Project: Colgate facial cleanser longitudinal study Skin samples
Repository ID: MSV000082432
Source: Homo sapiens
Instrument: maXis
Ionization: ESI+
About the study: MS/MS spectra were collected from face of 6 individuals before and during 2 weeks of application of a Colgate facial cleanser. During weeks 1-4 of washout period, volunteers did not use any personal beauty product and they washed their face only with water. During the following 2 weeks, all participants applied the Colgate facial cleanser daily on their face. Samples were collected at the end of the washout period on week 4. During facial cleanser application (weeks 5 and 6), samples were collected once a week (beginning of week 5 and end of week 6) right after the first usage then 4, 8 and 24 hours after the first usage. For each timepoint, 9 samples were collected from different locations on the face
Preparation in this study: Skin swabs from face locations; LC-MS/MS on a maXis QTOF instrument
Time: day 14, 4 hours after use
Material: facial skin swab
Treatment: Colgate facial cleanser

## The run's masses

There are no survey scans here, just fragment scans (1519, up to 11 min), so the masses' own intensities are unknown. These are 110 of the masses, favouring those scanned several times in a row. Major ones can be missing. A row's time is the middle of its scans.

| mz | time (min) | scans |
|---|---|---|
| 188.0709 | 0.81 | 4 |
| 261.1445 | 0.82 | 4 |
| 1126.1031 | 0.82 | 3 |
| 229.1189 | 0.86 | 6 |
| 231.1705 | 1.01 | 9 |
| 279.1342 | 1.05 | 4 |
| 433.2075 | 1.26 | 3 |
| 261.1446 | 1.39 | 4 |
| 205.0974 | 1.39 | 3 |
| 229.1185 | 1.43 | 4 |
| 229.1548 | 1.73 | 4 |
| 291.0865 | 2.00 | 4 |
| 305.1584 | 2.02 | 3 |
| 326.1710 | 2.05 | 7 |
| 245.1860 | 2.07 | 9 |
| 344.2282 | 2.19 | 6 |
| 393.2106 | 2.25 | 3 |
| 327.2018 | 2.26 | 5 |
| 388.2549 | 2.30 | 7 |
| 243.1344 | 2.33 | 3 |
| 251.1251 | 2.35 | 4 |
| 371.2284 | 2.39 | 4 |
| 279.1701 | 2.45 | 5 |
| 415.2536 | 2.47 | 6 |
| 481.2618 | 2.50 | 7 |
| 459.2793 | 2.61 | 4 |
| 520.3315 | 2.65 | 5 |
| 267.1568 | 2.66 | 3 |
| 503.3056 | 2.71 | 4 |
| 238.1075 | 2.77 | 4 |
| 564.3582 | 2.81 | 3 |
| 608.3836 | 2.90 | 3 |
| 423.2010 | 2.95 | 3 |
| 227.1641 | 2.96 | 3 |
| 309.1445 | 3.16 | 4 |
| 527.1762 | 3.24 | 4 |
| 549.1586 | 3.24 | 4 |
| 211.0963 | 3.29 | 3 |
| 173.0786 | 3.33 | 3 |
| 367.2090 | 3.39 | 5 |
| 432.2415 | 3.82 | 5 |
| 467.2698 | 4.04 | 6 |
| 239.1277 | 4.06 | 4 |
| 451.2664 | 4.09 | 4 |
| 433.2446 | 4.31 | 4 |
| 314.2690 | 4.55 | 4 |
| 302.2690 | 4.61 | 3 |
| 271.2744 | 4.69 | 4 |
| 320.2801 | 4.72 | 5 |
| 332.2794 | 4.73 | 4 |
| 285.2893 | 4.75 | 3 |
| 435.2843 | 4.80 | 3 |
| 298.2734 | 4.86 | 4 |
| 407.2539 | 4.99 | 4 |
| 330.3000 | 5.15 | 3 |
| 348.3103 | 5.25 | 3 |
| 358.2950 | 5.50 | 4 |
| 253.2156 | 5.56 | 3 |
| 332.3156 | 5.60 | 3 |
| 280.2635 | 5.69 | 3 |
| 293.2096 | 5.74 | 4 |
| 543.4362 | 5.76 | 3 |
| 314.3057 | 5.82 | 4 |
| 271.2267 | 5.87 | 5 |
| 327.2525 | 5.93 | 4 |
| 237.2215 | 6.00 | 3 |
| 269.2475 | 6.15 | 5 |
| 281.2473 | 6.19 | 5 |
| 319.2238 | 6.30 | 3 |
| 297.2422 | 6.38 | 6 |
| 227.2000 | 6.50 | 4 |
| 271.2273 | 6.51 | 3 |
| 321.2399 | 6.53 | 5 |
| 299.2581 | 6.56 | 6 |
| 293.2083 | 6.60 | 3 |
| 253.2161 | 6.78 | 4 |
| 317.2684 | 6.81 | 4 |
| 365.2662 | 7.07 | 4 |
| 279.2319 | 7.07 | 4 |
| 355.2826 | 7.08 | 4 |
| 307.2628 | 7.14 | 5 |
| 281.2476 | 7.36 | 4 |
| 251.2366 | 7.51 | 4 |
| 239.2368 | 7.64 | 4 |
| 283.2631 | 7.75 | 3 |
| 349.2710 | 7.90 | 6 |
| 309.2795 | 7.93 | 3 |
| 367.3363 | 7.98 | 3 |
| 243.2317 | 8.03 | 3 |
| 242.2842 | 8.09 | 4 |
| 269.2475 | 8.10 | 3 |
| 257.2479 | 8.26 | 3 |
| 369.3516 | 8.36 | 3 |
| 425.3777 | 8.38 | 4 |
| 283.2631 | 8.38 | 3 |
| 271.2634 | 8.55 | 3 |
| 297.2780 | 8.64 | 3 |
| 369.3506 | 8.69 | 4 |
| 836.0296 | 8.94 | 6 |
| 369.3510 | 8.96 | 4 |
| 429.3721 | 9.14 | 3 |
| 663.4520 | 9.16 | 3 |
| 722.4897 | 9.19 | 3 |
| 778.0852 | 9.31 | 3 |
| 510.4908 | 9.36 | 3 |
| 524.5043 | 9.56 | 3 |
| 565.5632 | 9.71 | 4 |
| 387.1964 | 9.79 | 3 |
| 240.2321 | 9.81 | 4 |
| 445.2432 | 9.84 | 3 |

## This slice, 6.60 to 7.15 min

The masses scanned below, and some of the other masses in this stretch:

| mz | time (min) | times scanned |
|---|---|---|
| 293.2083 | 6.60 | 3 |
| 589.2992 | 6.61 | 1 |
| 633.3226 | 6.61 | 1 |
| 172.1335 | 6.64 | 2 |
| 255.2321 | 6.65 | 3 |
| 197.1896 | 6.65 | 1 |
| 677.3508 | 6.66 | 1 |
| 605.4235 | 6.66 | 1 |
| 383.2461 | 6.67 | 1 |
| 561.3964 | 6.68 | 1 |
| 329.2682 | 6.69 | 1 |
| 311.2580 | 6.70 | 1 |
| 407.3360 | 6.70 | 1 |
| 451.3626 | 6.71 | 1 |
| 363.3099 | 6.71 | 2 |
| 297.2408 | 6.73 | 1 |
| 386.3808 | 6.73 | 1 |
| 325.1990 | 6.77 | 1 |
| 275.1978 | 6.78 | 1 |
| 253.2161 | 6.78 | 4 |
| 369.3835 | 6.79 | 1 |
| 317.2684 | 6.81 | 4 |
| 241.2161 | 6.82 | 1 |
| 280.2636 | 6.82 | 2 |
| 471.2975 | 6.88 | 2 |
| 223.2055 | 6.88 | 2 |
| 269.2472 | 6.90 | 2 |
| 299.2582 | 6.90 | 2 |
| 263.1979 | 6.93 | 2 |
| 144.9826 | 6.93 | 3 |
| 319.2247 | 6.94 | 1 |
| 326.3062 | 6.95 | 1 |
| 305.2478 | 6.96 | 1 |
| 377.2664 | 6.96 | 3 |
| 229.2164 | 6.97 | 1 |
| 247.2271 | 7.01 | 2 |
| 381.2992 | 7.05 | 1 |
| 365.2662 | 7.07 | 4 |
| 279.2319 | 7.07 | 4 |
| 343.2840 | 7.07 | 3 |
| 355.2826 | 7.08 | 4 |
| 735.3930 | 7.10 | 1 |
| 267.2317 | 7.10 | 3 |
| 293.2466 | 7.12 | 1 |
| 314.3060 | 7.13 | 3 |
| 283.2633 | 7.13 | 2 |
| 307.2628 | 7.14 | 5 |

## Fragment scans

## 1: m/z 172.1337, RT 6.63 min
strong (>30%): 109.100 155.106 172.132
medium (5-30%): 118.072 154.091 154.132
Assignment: Composition C9H18NO2+; not identified further.
Fragment ions:
172.132 = precursor
155.106 = C9H15O2+ (loss of NH3)
109.100 = C8H13+ (loss of CH5NO2)

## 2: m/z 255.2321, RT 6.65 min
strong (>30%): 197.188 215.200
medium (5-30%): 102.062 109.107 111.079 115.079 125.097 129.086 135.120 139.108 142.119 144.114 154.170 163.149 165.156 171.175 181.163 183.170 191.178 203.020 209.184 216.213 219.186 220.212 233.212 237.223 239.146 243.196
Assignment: Likely formula C16H30O2 ([M+H]+, ion C16H31O2+).
Fragment ions:
237.223 = C16H29O+ (loss of H2O)
215.200 = C13H27O2+ (loss of C3H4)
197.188 = C13H25O+ (loss of C3H6O)
191.178 = C14H23+
171.175 = C11H23O+ (loss of C5H8O)
125.097 = C8H13O+
111.079 = C7H11O+

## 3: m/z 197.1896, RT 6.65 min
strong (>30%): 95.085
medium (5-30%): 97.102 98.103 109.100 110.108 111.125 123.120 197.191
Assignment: Composition C13H25O+; not identified further.
Fragment ions:
197.191 = precursor
109.100 = C8H13+ (loss of C5H12O)
95.085 = C7H11+

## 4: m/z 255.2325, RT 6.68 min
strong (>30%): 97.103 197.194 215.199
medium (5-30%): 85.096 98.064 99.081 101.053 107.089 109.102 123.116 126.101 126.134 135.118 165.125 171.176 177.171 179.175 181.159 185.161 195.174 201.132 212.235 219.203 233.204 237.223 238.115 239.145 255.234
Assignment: Likely formula C16H30O2 ([M+H]+, ion C16H31O2+). Much of the strong signal is not assigned to this ion.

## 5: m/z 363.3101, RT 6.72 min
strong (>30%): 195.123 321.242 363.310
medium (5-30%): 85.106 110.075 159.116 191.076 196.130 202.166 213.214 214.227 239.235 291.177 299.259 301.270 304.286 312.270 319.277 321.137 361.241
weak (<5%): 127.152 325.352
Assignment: [M+H]+ of C20H42O5; a weak lead is 3,6,9,12-Tetraoxatetracosan-1-ol, CCCCCCCCCCCCOCCOCCOCCOCCO or something close to it.

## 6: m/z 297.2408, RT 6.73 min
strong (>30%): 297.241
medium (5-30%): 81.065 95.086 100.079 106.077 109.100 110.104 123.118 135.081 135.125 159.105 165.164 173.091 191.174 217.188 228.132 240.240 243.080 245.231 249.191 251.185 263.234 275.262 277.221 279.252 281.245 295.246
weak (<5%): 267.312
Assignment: Composition C18H33O3+; not identified further. This scan alone may not settle the call.

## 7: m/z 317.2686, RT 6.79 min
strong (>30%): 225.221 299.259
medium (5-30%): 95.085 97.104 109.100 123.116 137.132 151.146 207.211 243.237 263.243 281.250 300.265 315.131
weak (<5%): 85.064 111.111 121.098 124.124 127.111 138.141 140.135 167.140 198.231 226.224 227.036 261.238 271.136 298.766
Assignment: Likely the lipid MG 15:0 (C18H36O4, [M+H]+).
Fragment ions:
299.259 = C18H35O3+ (loss of H2O)
225.221 = C15H29O+ (loss of C3H8O3)
207.211 = C15H27+
137.132 = C10H17+
123.116 = C9H15+
109.100 = C8H13+
95.085 = C7H11+
85.064 = C5H9O+

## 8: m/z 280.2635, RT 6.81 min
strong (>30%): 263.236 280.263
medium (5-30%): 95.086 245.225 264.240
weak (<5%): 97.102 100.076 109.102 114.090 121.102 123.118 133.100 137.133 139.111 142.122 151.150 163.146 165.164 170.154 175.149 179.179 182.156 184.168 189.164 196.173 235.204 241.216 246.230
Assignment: Composition C18H34NO+; not identified further.
Fragment ions:
280.263 = precursor
263.236 = C18H31O+ (loss of NH3)
245.225 = C18H29+ (loss of H2O + NH3)
235.204 = C16H27O+ (loss of C2H7N)
184.168 = C11H22NO+ (loss of C7H12)
179.179 = C13H23+
170.154 = C10H20NO+
165.164 = C12H21+
142.122 = C8H16NO+
139.111 = C9H15O+
137.133 = C10H17+
133.100 = C10H13+
121.102 = C9H13+
109.102 = C8H13+
100.076 = C5H10NO+
97.102 = C7H13+
95.086 = C7H11+

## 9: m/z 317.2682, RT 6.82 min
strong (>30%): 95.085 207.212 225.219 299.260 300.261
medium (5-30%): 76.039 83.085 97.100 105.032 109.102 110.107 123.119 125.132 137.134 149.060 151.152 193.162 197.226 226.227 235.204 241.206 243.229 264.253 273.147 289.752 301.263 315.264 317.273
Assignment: Likely the lipid MG 15:0 (C18H36O4, [M+H]+).
Fragment ions:
299.260 = C18H35O3+ (loss of H2O)
235.204 = C16H27O+
225.219 = C15H29O+ (loss of C3H8O3)
207.212 = C15H27+
197.226 = C14H29+
125.132 = C9H17+
109.102 = C8H13+
97.100 = C7H13+
95.085 = C7H11+
83.085 = C6H11+

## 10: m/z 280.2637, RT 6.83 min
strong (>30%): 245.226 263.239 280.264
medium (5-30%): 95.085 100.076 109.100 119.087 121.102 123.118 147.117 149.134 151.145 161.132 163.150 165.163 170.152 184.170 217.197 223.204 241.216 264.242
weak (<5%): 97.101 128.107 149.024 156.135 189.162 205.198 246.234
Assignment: Composition C18H34NO+; not identified further.

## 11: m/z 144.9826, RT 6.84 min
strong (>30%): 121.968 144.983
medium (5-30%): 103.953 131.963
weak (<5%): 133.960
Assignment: Probably not a sample metabolite as such: iron adduct ion, FeC3H7NO2+.

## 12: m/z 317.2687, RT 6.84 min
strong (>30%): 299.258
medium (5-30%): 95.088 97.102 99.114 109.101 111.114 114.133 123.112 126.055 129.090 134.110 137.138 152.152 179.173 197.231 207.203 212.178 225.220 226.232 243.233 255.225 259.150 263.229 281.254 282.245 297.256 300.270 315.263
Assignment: Likely the lipid MG 15:0 (C18H36O4, [M+H]+).
Fragment ions:
299.258 = C18H35O3+ (loss of H2O)
243.233 = C15H31O2+ (loss of C3H6O2)
225.220 = C15H29O+ (loss of C3H8O3)
129.090 = C7H13O2+
109.101 = C8H13+
97.102 = C7H13+

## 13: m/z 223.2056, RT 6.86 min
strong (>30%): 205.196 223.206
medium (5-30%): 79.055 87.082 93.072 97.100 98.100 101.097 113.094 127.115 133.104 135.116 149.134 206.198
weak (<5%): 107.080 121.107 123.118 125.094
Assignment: Likely formula C15H26O ([M+H]+, ion C15H27O+).
Fragment ions:
223.206 = precursor
205.196 = C15H25+ (loss of H2O)
135.116 = C10H15+ (loss of C5H12O)
123.118 = C9H15+
101.097 = C6H13O+
97.100 = C7H13+
79.055 = C6H7+
Chance of each structure for C15H26O [M+H]+:
Guaiol(-), CC1CCC(C(C)(C)O)CC2=C1CCC2C 34%
Patchoulol, CC1CCC2(O)C(C)(C)C3CCC2(C)C1C3 8%
CC1=C2CCC(C)CC2C(C)(C)CC(O)C1 3%
not listed 55%

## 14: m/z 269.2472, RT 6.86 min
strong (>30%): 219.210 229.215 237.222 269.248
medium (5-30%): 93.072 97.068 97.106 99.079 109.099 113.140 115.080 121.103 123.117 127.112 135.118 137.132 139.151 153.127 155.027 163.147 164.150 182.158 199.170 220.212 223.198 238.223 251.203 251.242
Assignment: Likely the lipid FA 16:1 methyl ester (C17H32O2, [M+H]+).

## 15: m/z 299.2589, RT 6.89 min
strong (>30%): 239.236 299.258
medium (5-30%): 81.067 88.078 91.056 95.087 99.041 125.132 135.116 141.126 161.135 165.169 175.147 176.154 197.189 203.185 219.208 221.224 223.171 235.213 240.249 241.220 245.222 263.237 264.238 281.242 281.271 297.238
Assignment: Tentative composition C18H35O3+.

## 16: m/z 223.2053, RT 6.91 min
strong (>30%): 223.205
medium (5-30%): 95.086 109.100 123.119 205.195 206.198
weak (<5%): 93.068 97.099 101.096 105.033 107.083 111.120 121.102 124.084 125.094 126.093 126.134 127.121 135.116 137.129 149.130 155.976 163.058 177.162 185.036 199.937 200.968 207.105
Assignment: Composition C15H27O+; not identified further.
Fragment ions:
223.205 = precursor
205.195 = C15H25+ (loss of H2O)
177.162 = C13H21+ (loss of C2H6O)
135.116 = C10H15+ (loss of C5H12O)
121.102 = C9H13+
109.100 = C8H13+
101.096 = C6H13O+
95.086 = C7H11+
Chance of each structure for C15H26O [M+H]+:
Bisabolol, CC(C)=CCCC(C)(O)C1CC=C(C)CC1 25%
nerolidol, C=CC(C)(O)CCC=C(C)CCC=C(C)C 14%
not listed 61%

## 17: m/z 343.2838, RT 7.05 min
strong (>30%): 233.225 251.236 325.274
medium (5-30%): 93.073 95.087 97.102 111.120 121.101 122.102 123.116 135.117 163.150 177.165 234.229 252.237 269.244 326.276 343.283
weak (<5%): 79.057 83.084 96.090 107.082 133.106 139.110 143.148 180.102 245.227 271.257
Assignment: Likely formula C20H38O4 ([M+H]+, ion C20H39O4+).
Fragment ions:
343.283 = precursor
325.274 = C20H37O3+ (loss of H2O)
251.236 = C17H31O+ (loss of C3H8O3)
233.225 = C17H29+
177.165 = C13H21+
135.117 = C10H15+
123.116 = C9H15+
121.101 = C9H13+
97.102 = C7H13+
95.087 = C7H11+

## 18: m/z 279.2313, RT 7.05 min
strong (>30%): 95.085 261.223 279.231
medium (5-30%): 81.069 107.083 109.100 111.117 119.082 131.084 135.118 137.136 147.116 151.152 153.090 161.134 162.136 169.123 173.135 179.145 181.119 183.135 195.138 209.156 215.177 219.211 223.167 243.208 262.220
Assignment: Losses from the precursor: C2H4O2 to 219.211. Low-mass fragments fit 169.123 C10H17O2+, 111.117 C8H15+, 81.069 C6H9+.

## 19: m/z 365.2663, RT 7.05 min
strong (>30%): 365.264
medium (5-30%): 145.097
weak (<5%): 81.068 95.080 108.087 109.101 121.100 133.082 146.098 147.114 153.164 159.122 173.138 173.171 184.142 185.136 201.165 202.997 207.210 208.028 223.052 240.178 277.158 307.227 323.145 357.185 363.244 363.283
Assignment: Comes out with scan 17, and the two masses fit one molecule, C20H38O4, as [M+H]+ there and [M+Na]+ here. Going by this scan only: Low-mass fragments fit 173.138 C7H17N4O+, 153.164 C11H21+, 109.101 C8H13+.

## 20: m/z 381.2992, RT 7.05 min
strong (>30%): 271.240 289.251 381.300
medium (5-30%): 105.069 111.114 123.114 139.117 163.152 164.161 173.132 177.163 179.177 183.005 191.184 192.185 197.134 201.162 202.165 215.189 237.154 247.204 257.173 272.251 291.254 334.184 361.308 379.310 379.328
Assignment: Tentatively the lipid MG 20:3 (C23H40O4, [M+H]+).
Fragment ions:
381.300 = precursor
289.251 = C20H33O+ (loss of C3H8O3)
271.240 = C20H31+
257.173 = C14H25O4+
247.204 = C17H27O+
201.162 = C15H21+
177.163 = C13H21+
173.132 = C13H17+
105.069 = C8H9+

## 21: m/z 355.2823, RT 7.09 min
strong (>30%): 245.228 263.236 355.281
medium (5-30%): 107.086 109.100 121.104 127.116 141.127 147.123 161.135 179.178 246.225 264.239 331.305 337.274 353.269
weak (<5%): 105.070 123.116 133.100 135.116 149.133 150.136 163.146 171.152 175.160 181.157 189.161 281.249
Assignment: Likely the lipid MG 18:2 (C21H38O4, [M+H]+).
Fragment ions:
355.281 = precursor
337.274 = C21H37O3+ (loss of H2O)
281.249 = C18H33O2+ (loss of C3H6O2)
263.236 = C18H31O+ (loss of C3H8O3)
245.228 = C18H29+
179.178 = C13H23+
141.127 = C9H17O+
109.100 = C8H13+
107.086 = C8H11+

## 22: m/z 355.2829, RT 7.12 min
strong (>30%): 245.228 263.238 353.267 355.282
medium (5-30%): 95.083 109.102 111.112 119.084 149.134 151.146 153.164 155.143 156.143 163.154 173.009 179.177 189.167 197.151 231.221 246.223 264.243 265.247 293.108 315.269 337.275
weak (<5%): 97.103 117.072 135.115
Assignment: Composition C21H39O4+; not identified further.
Fragment ions:
355.282 = precursor
337.275 = C21H37O3+ (loss of H2O)
263.238 = C18H31O+ (loss of C3H8O3)
245.228 = C18H29+
155.143 = C10H19O+
153.164 = C11H21+
119.084 = C9H11+
109.102 = C8H13+

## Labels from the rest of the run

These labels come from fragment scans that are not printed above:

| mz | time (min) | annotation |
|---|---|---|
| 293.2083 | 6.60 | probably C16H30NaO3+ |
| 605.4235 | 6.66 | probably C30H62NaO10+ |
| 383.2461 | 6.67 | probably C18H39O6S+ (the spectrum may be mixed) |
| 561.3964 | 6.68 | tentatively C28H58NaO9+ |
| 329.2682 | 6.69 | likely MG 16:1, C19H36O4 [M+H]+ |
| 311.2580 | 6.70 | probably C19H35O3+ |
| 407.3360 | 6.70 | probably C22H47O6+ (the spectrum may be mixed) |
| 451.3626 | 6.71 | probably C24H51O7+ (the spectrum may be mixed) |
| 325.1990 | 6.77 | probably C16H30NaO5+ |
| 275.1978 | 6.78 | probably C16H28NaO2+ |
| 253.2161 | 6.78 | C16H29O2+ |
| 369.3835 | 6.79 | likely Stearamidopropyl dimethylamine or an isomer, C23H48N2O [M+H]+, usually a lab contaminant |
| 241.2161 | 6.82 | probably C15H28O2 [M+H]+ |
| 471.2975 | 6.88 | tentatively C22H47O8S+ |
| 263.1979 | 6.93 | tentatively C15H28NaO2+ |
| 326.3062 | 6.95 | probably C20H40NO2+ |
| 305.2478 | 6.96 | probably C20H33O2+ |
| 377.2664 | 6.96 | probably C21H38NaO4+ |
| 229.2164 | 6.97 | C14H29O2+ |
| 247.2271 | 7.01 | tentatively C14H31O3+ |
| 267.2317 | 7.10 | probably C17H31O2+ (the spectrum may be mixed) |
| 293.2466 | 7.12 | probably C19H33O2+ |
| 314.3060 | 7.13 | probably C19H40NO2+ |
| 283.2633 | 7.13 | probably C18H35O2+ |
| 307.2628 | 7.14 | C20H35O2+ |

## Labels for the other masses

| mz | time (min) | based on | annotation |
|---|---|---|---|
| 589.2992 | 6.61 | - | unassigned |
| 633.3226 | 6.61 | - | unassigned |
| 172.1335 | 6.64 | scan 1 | C9H18NO2+ |
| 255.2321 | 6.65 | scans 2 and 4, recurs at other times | probably C16H30O2 [M+H]+ (perhaps background, or a peak's tail) |
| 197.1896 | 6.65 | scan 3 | C13H25O+ |
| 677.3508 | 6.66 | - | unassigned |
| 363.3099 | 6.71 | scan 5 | tentatively 3,6,9,12-Tetraoxatetracosan-1-ol or an isomer, C20H42O5 [M+H]+, usually a lab contaminant |
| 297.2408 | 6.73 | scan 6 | probably C18H33O3+ |
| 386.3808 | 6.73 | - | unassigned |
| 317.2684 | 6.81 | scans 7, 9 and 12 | likely MG 15:0, C18H36O4 [M+H]+ |
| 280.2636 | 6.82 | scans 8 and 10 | C18H34NO+ |
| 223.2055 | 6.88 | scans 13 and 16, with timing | probably [M+H-H2O]+ of the molecule that gives 241.2161 (C15H28O2) |
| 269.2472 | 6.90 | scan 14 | likely FA 16:1 methyl ester, C17H32O2 [M+H]+ |
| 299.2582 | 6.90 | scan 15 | tentatively C18H35O3+ |
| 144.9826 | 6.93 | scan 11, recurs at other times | probably an iron adduct ion (perhaps background, or a peak's tail) |
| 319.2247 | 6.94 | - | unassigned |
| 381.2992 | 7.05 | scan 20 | tentatively MG 20:3, C23H40O4 [M+H]+ |
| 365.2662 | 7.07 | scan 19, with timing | probably [M+Na]+ of the molecule that gives 343.2840 (C20H38O4) |
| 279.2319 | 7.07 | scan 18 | unassigned |
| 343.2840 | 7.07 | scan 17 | probably C20H38O4 [M+H]+ |
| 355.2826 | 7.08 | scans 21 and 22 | likely MG 18:2, C21H38O4 [M+H]+ |
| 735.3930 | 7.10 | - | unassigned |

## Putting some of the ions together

- At 6.82 min, 2 masses probably come from one molecule, C15H28O2: 241.2161 [M+H]+ and 223.2055 [M+H-H2O]+.
- At 7.07 min, 2 masses probably come from one molecule, C20H38O4: 343.2840 [M+H]+ and 365.2662 [M+Na]+.